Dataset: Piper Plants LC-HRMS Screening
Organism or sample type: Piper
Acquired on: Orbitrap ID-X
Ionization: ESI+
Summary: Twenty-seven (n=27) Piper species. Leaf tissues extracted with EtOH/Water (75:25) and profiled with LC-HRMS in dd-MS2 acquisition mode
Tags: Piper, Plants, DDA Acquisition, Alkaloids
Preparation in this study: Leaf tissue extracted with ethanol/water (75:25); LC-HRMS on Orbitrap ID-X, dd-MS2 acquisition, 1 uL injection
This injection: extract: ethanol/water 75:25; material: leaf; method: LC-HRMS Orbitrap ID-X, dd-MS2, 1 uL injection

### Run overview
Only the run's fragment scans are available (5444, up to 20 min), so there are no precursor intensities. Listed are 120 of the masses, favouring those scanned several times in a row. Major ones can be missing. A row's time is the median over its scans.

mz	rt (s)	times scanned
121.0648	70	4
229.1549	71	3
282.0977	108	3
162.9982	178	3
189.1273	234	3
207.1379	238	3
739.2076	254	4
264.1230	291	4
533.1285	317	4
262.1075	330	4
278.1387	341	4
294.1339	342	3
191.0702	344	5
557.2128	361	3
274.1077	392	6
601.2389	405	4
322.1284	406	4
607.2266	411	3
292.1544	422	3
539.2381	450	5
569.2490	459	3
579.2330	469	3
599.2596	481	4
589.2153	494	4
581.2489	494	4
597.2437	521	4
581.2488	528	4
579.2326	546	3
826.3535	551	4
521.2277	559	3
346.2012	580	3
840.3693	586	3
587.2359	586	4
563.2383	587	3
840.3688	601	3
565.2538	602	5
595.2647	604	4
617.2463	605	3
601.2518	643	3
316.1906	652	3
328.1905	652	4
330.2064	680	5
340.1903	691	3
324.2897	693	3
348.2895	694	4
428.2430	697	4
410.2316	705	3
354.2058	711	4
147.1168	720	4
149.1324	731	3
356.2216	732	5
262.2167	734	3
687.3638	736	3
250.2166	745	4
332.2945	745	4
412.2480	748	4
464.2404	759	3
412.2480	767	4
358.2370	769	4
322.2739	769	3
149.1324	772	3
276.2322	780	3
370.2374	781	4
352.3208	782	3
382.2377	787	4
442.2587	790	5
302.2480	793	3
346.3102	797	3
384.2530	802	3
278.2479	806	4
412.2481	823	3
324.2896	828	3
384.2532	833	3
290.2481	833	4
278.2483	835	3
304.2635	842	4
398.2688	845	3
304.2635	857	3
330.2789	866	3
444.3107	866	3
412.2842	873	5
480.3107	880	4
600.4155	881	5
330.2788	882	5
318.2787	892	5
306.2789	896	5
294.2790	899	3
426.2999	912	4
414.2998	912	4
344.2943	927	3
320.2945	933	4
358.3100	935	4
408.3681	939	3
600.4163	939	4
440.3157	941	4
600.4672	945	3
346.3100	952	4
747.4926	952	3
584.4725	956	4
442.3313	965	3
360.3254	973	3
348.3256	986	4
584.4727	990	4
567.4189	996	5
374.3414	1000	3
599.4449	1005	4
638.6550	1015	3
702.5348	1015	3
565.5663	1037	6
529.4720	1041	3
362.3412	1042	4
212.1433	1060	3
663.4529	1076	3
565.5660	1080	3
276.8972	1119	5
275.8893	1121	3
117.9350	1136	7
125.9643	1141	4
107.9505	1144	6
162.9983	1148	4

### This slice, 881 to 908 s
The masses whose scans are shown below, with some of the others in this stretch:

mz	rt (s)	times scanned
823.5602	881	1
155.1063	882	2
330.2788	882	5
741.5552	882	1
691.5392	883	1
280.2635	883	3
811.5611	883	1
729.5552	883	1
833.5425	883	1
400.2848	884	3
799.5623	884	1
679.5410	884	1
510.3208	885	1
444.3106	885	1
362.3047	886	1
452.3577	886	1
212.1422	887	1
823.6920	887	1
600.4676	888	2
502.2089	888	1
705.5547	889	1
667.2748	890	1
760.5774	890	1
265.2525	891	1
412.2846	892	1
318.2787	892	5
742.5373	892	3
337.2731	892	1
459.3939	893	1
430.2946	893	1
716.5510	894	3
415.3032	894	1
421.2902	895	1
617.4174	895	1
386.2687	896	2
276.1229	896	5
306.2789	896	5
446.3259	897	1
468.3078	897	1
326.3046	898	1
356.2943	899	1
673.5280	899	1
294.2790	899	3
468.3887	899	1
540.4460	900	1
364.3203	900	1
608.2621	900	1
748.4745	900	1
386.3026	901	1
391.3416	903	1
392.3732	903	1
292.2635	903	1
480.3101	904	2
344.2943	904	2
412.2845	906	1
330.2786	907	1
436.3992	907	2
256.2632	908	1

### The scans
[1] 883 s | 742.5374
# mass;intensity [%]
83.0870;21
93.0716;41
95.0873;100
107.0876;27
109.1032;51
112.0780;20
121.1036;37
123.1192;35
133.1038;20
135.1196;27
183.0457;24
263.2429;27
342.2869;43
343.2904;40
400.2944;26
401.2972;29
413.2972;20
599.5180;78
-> The ion is C41H77NO8P+. Some main peaks are unassigned, so the spectrum may be mixed.

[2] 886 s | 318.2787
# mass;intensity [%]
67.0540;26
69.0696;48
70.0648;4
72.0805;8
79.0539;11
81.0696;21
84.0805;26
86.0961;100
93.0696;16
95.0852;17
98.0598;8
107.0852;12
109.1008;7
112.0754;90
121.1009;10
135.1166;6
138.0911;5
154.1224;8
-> The ion is C21H36NO+. Estimated probability 1.00. Class: Piperidines.
Peak formulas, by exact mass:
- 67.0540: C5H7+
- 69.0696: C5H9+
- 70.0648: C4H8N+
- 72.0805: C4H10N+
- 79.0539: C6H7+
- 81.0696: C6H9+
- 84.0805: C5H10N+
- 86.0961: C5H12N+
- 93.0696: C7H9+
- 95.0852: C7H11+
- 98.0598: C5H8NO+
- 107.0852: C8H11+
- 109.1008: C8H13+
- 112.0754: C6H10NO+
- 121.1009: C9H13+
- 135.1166: C10H15+
- 138.0911: C8H12NO+
- 154.1224: C9H16NO+

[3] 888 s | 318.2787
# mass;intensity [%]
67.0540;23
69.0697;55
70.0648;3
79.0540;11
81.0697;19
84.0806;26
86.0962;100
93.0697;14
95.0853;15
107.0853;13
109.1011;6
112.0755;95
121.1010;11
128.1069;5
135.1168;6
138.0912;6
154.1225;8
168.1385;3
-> The ion is C21H36NO+. Estimated probability 1.00. Class: Piperidines.
Peak formulas, by exact mass:
- 67.0540: C5H7+
- 69.0697: C5H9+
- 79.0540: C6H7+
- 81.0697: C6H9+
- 84.0806: C5H10N+
- 86.0962: C5H12N+
- 93.0697: C7H9+
- 95.0853: C7H11+
- 107.0853: C8H11+
- 109.1011: C8H13+
- 112.0755: C6H10NO+
- 121.1010: C9H13+
- 128.1069: C7H14NO+
- 135.1168: C10H15+
- 138.0912: C8H12NO+
- 154.1225: C9H16NO+

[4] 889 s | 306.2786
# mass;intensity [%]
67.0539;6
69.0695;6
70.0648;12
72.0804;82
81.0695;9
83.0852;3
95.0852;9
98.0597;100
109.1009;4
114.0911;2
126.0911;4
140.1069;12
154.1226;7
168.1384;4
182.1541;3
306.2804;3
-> A weak lead: FA 16:2 amide of pyrrolidine, C20H35NO, [M+H]+. Estimated probability 0.62.
Peak formulas, by exact mass:
- 67.0539: C5H7+
- 69.0695: C5H9+
- 70.0648: C4H8N+
- 72.0804: C4H10N+
- 81.0695: C6H9+
- 95.0852: C7H11+
- 98.0597: C5H8NO+
- 109.1009: C8H13+
- 140.1069: C8H14NO+
- 154.1226: C9H16NO+
- 168.1384: C10H18NO+
- 306.2804: C20H36NO+ precursor

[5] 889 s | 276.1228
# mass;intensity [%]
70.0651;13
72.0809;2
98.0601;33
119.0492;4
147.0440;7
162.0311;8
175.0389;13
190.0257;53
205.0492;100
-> The ion is C15H18NO4+. Estimated probability 1.00.
Peak formulas, by exact mass:
- 70.0651: C4H8N+
- 98.0601: C5H8NO+
- 119.0492: C8H7O+
- 147.0440: C9H7O2+
- 175.0389: C10H7O3+
- 190.0257: C10H6O4+•
- 205.0492: C11H9O4+

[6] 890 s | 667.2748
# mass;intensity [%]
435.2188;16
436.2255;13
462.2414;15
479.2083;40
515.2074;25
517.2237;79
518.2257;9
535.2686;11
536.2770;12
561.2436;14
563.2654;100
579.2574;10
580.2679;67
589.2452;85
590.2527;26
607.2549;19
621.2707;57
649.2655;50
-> Likely formula C37H38N4O8 ([M+H]+, ion C37H39N4O8+). Estimated probability 0.92. Class: Tetrapyrroles and derivatives.
Peak formulas, by exact mass:
- 435.2188: C30H29NO2+•
- 436.2255: C30H30NO2+
- 462.2414: C32H32NO2+
- 561.2436: C31H35N3O7+•
- 579.2574: C34H35N4O5+
- 580.2679: C36H38NO6+
- 607.2549: C35H35N4O6+
- 621.2707: C36H37N4O6+
- 649.2655: C37H37N4O7+
Structure candidates for C37H38N4O8 [M+H]+, most likely first:
- C=CC1=C(C)C2=NC1=CC1=NC(=C(CC)C1=CO)C=C1N=C3C(=C1C)C(=O)OC(O)(C(=O)OC)C3=C1NC(=C2)C(C)C1CCC(=O)OCC (0.17)
- something else (0.83)

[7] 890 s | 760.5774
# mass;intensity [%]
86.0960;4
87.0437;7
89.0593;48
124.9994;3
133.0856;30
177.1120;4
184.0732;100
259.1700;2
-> Best ion formula, uncertain: C42H81NO8P+. The selected precursor is its M+2 isotope peak. Estimated probability 0.51.

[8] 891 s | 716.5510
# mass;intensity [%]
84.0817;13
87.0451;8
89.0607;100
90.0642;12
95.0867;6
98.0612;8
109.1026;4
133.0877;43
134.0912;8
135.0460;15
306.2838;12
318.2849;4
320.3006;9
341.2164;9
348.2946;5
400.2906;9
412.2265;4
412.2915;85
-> Best ion formula, uncertain: C36H78NO12+.

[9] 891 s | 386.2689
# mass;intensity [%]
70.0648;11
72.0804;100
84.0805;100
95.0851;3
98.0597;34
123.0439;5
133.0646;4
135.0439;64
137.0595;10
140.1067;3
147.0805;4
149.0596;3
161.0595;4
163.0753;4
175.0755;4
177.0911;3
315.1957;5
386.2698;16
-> [M+H]+ of C24H35NO3; a weak lead is O=C(CCCCCCCCCCC=Cc1ccc2c(c1)OCO2)N1CCCC1 or something close to it. Estimated probability 0.52. Class: Benzodioxoles.
Peak formulas, by exact mass:
- 70.0648: C4H8N+
- 72.0804: C4H10N+
- 84.0805: C5H10N+
- 98.0597: C5H8NO+
- 123.0439: C7H7O2+
- 135.0439: C8H7O2+
- 137.0595: C8H9O2+
- 147.0805: C10H11O+
- 161.0595: C10H9O2+
- 175.0755: C11H11O2+
- 315.1957: C20H27O3+
- 386.2698: C24H36NO3+ precursor
Structure candidates for C24H35NO3 [M+H]+, most likely first:
- O=C(CCCCCCCCCCC=Cc1ccc2c(c1)OCO2)N1CCCC1 (0.44)
- something else (0.56)

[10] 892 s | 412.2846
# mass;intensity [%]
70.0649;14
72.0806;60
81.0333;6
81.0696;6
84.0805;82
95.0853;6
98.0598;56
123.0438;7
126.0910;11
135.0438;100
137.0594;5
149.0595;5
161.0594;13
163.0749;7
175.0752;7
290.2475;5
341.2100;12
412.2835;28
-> The ion is C26H38NO3+. Estimated probability 1.00. Class: Benzodioxoles.
Peak formulas, by exact mass:
- 70.0649: C4H8N+
- 72.0806: C4H10N+
- 81.0333: C5H5O+
- 81.0696: C6H9+
- 84.0805: C5H10N+
- 95.0853: C7H11+
- 98.0598: C5H8NO+
- 123.0438: C7H7O2+
- 126.0910: C7H12NO+
- 135.0438: C8H7O2+
- 137.0594: C8H9O2+
- 149.0595: C9H9O2+
- 161.0594: C10H9O2+
- 163.0749: C10H11O2+
- 175.0752: C11H11O2+
- 290.2475: C19H32NO+
- 341.2100: C22H29O3+
- 412.2835: C26H38NO3+ precursor

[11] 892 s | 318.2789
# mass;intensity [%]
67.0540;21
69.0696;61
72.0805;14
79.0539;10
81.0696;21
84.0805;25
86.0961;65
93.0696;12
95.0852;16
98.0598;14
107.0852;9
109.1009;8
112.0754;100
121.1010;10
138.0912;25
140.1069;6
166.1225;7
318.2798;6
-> The ion is C21H36NO+. Estimated probability 1.00. Class: Piperidines.
Peak formulas, by exact mass:
- 67.0540: C5H7+
- 69.0696: C5H9+
- 72.0805: C4H10N+
- 79.0539: C6H7+
- 81.0696: C6H9+
- 84.0805: C5H10N+
- 86.0961: C5H12N+
- 93.0696: C7H9+
- 95.0852: C7H11+
- 98.0598: C5H8NO+
- 107.0852: C8H11+
- 109.1009: C8H13+
- 112.0754: C6H10NO+
- 121.1010: C9H13+
- 138.0912: C8H12NO+
- 140.1069: C8H14NO+
- 166.1225: C10H16NO+
- 318.2798: C21H36NO+ precursor

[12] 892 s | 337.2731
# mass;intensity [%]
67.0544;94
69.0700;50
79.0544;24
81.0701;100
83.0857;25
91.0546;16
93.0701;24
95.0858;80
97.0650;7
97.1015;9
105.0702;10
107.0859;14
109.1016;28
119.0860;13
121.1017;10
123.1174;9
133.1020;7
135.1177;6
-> [M+H-H2O]+ of MG 18:2, C21H38O4. Estimated probability 0.90.
Peak formulas, by exact mass:
- 67.0544: C5H7+
- 69.0700: C5H9+
- 79.0544: C6H7+
- 81.0701: C6H9+
- 83.0857: C6H11+
- 91.0546: C7H7+
- 93.0701: C7H9+
- 95.0858: C7H11+
- 97.0650: C6H9O+
- 97.1015: C7H13+
- 105.0702: C8H9+
- 107.0859: C8H11+
- 109.1016: C8H13+
- 119.0860: C9H11+
- 121.1017: C9H13+
- 123.1174: C9H15+

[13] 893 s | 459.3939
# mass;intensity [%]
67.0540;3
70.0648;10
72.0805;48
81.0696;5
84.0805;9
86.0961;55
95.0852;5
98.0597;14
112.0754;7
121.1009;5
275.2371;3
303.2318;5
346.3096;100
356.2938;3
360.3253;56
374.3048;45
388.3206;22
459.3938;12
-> Likely formula C29H50N2O2 ([M+H]+, ion C29H51N2O2+). Estimated probability 0.84. Class: Steroids and steroid derivatives.
Peak formulas, by exact mass:
- 70.0648: C4H8N+
- 72.0805: C4H10N+
- 81.0696: C6H9+
- 84.0805: C5H10N+
- 86.0961: C5H12N+
- 95.0852: C7H11+
- 98.0597: C5H8NO+
- 112.0754: C6H10NO+
- 121.1009: C9H13+
- 303.2318: C20H31O2+
- 346.3096: C23H40NO+
- 360.3253: C24H42NO+
- 374.3048: C24H40NO2+
- 388.3206: C25H42NO2+
- 459.3938: C29H51N2O2+ precursor
Structure candidates for C29H50N2O2 [M+H]+, most likely first:
- CC12CC(N3CCCCC3)C(O)CC1CCC1C2CCC2(C)C(O)C(N3CCCCC3)CC12 (0.47)
- something else (0.53)

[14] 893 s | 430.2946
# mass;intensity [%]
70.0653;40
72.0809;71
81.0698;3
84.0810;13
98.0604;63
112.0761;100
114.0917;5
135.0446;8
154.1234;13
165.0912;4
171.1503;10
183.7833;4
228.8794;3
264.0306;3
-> The ion is C26H40NO4+. Estimated probability 0.93. Class: Benzodioxoles.
Peak formulas, by exact mass:
- 70.0653: C4H8N+
- 72.0809: C4H10N+
- 84.0810: C5H10N+
- 98.0604: C5H8NO+
- 112.0761: C6H10NO+
- 114.0917: C6H12NO+
- 135.0446: C8H7O2+
- 165.0912: C10H13O2+

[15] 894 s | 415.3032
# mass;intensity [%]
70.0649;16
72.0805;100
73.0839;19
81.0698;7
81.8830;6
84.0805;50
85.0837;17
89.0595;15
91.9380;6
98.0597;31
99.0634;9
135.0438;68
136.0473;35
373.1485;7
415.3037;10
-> By mass alone: 98.0597 C5H8NO+, 89.0595 C4H9O2+, 84.0805 C5H10N+, 81.0698 C6H9+, 72.0805 C4H10N+, 70.0649 C4H8N+. Commonly read as 89.0595 (polyethylene glycol unit), 84.0805 (lysine or pipecolate immonium), 70.0649 (proline immonium), though other structures fit.

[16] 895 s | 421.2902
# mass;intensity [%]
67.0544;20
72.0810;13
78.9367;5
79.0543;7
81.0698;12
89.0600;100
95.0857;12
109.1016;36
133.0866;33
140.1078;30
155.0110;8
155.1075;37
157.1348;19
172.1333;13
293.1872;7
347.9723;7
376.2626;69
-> By mass alone: 172.1333 C9H18NO2+, 95.0857 C7H11+, 89.0600 C4H9O2+, 81.0698 C6H9+, 79.0543 C6H7+, 72.0810 C4H10N+, 67.0544 C5H7+. Commonly read as 89.0600 (polyethylene glycol unit), though other structures fit.

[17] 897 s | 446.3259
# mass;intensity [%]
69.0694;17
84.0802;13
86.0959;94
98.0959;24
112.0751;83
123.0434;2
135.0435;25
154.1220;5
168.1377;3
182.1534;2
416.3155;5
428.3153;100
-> The ion is C27H44NO4+. Estimated probability 0.99. Class: Benzodioxoles.
Peak formulas, by exact mass:
- 69.0694: C5H9+
- 84.0802: C5H10N+
- 86.0959: C5H12N+
- 98.0959: C6H12N+
- 112.0751: C6H10NO+
- 135.0435: C8H7O2+
- 154.1220: C9H16NO+
- 416.3155: C26H42NO3+
- 428.3153: C27H42NO3+

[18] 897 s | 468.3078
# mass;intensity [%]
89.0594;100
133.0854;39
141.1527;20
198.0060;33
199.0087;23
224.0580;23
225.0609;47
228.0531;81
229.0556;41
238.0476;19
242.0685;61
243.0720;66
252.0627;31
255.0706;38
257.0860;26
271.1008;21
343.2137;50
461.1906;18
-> The ion is C27H43NNaO4+. This ion alone may not settle the call.

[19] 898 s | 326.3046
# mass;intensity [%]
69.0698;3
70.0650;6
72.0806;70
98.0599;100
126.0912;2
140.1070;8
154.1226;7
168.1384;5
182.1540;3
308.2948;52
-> Likely formula C20H39NO2 ([M+H]+, ion C20H40NO2+). Estimated probability 0.99.
Peak formulas, by exact mass:
- 70.0650: C4H8N+
- 72.0806: C4H10N+
- 98.0599: C5H8NO+
- 140.1070: C8H14NO+
- 154.1226: C9H16NO+
- 168.1384: C10H18NO+
- 308.2948: C20H38NO+
Structure candidates for C20H39NO2 [M+H]+, most likely first:
- 16-hydroxy-1-pyrrolidin-1-ylhexadecan-1-one, O=C(CCCCCCCCCCCCCCCO)N1CCCC1 (0.48)
- something else (0.52)

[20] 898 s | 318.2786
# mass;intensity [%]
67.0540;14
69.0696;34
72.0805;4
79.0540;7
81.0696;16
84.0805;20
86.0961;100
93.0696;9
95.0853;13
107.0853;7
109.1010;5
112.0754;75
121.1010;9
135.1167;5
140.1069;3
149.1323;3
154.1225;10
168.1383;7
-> The ion is C21H36NO+. Estimated probability 1.00. Class: Piperidines.
Peak formulas, by exact mass:
- 67.0540: C5H7+
- 69.0696: C5H9+
- 79.0540: C6H7+
- 81.0696: C6H9+
- 84.0805: C5H10N+
- 86.0961: C5H12N+
- 93.0696: C7H9+
- 95.0853: C7H11+
- 107.0853: C8H11+
- 109.1010: C8H13+
- 112.0754: C6H10NO+
- 121.1010: C9H13+
- 135.1167: C10H15+
- 154.1225: C9H16NO+
- 168.1383: C10H18NO+

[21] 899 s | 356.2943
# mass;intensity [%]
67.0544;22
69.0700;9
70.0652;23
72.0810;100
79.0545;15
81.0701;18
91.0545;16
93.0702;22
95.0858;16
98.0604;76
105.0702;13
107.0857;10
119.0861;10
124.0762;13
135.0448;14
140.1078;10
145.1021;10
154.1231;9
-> A weak lead: FA 20:5 amide of pyrrolidine, C24H37NO, [M+H]+. Estimated probability 0.77.
Peak formulas, by exact mass:
- 67.0544: C5H7+
- 69.0700: C5H9+
- 70.0652: C4H8N+
- 72.0810: C4H10N+
- 79.0545: C6H7+
- 81.0701: C6H9+
- 91.0545: C7H7+
- 93.0702: C7H9+
- 95.0858: C7H11+
- 98.0604: C5H8NO+
- 105.0702: C8H9+
- 107.0857: C8H11+
- 119.0861: C9H11+
- 124.0762: C7H10NO+
- 154.1231: C9H16NO+

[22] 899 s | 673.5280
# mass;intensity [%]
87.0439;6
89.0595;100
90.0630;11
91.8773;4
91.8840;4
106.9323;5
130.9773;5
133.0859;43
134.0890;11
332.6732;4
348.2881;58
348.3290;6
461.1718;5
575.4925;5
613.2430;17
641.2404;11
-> By mass alone: 133.0859 C6H13O3+, 89.0595 C4H9O2+, 87.0439 C4H7O2+. Commonly read as 133.0859 (polyethylene glycol unit), 89.0595 (polyethylene glycol unit), though other structures fit.

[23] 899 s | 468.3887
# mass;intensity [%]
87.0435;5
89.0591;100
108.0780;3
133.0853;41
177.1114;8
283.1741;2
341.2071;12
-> Likely formula C24H50O7 ([M+NH4]+, ion C24H54NO7+). Estimated probability 0.87. Class: Organooxygen compounds.
Peak formulas, by exact mass:
- 87.0435: C4H7O2+
Structure candidates for C24H50O7 [M+NH4]+, most likely first:
- Hexaethylene glycol monododecyl ether, CCCCCCCCCCCCOCCOCCOCCOCCOCCOCCO (0.09)
- CCCCCCCCCCC(C)OCCOCCOCCOCCOCCOCCO (in silico) (0.05)
- CCCCCCCC(CCCC)OCCOCCOCCOCCOCCOCCO (0.04)
- something else (0.82)

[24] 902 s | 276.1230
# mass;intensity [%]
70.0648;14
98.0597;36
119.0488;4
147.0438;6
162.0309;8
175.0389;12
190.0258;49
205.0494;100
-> Likely formula C15H17NO4 ([M+H]+, ion C15H18NO4+). Estimated probability 0.99.
Peak formulas, by exact mass:
- 70.0648: C4H8N+
- 98.0597: C5H8NO+
- 119.0488: C8H7O+
- 147.0438: C9H7O2+
- 175.0389: C10H7O3+
- 190.0258: C10H6O4+•
- 205.0494: C11H9O4+
Structure candidates for C15H17NO4 [M+H]+, most likely first:
- COc1cc2c(cc1C=CC(=O)N1CCCC1)OCO2 (0.49)
- COc1cc(C=CC(=O)N2CCCC2)cc2c1OCO2 (0.05)
- something else (0.46)

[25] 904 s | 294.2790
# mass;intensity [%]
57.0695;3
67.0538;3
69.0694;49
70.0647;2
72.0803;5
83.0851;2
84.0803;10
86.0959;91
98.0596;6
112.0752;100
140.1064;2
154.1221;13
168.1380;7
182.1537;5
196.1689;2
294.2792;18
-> A weak lead: FA 14:1 amide of piperidine, C19H35NO, [M+H]+. Estimated probability 0.65.
Peak formulas, by exact mass:
- 69.0694: C5H9+
- 72.0803: C4H10N+
- 84.0803: C5H10N+
- 86.0959: C5H12N+
- 98.0596: C5H8NO+
- 112.0752: C6H10NO+
- 154.1221: C9H16NO+
- 168.1380: C10H18NO+
- 182.1537: C11H20NO+
- 294.2792: C19H36NO+ precursor

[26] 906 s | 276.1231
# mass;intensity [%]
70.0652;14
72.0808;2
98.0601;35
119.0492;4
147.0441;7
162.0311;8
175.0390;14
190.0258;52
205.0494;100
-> The ion is C15H18NO4+. Estimated probability 1.00.
Peak formulas, by exact mass:
- 70.0652: C4H8N+
- 98.0601: C5H8NO+
- 147.0441: C9H7O2+
- 175.0390: C10H7O3+
- 190.0258: C10H6O4+•
- 205.0494: C11H9O4+

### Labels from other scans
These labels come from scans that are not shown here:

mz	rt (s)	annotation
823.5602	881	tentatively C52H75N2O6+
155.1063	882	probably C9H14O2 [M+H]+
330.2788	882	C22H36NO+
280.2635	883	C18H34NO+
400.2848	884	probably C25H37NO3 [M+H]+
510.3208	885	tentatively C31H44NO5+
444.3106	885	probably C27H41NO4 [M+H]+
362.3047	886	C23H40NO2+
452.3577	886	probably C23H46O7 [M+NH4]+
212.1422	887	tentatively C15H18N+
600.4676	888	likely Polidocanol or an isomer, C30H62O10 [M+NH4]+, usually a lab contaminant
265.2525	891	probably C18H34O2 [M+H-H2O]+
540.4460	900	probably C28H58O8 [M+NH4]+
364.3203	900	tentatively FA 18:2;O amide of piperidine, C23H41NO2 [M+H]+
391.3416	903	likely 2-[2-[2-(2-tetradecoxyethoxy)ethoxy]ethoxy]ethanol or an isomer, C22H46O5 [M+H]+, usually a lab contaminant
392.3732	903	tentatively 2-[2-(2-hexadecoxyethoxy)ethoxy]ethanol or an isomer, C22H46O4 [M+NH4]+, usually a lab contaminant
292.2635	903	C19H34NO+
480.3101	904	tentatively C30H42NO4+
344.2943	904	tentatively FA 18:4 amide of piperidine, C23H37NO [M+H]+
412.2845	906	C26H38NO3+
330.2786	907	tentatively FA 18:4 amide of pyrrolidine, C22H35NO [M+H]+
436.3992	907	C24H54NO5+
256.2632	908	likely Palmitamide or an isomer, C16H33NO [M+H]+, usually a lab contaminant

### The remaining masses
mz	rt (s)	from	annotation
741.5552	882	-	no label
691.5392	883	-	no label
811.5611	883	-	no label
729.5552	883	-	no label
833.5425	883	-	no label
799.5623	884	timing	probably [2M+H]+ of the molecule that gives 400.2848 (C25H37NO3)
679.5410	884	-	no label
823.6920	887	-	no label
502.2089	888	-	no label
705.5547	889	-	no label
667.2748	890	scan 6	probably C37H38N4O8 [M+H]+
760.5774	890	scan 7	perhaps an isotope peak of C42H81NO8P+
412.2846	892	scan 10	C26H38NO3+
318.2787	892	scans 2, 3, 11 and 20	C21H36NO+
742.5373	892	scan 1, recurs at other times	probably C41H77NO8P+ (the spectrum may be mixed) (perhaps background, or a peak's tail)
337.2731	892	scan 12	MG 18:2, C21H38O4 [M+H-H2O]+
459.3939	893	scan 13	probably C29H50N2O2 [M+H]+
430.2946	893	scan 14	C26H40NO4+
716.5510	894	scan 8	tentatively C36H78NO12+
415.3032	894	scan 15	no label
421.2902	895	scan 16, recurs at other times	no label (perhaps background, or a peak's tail)
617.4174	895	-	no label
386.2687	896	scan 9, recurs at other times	tentatively O=C(CCCCCCCCCCC=Cc1ccc2c(c1)OCO2)N1CCCC1 or an isomer, C24H35NO3 [M+H]+ (perhaps background, or a peak's tail)
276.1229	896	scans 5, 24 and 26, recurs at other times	probably C15H17NO4 [M+H]+ (perhaps background, or a peak's tail)
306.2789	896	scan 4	tentatively FA 16:2 amide of pyrrolidine, C20H35NO [M+H]+
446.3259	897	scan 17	C27H44NO4+
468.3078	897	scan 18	probably C27H43NNaO4+
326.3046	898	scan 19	probably C20H39NO2 [M+H]+
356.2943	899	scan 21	tentatively FA 20:5 amide of pyrrolidine, C24H37NO [M+H]+
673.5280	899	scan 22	no label
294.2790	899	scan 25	tentatively FA 14:1 amide of piperidine, C19H35NO [M+H]+
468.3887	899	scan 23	probably C24H50O7 [M+NH4]+
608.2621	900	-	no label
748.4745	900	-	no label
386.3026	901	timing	probably [M+Na]+ of the molecule that gives 364.3203 (tentatively FA 18:2;O amide of piperidine)

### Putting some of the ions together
- At 884 s, 2 masses probably come from one molecule, C25H37NO3: 400.2848 [M+H]+ and 799.5623 [2M+H]+.
- At 900 s, 2 masses probably come from one molecule, tentatively FA 18:2;O amide of piperidine (C23H41NO2): 364.3203 [M+H]+ and 386.3026 [M+Na]+.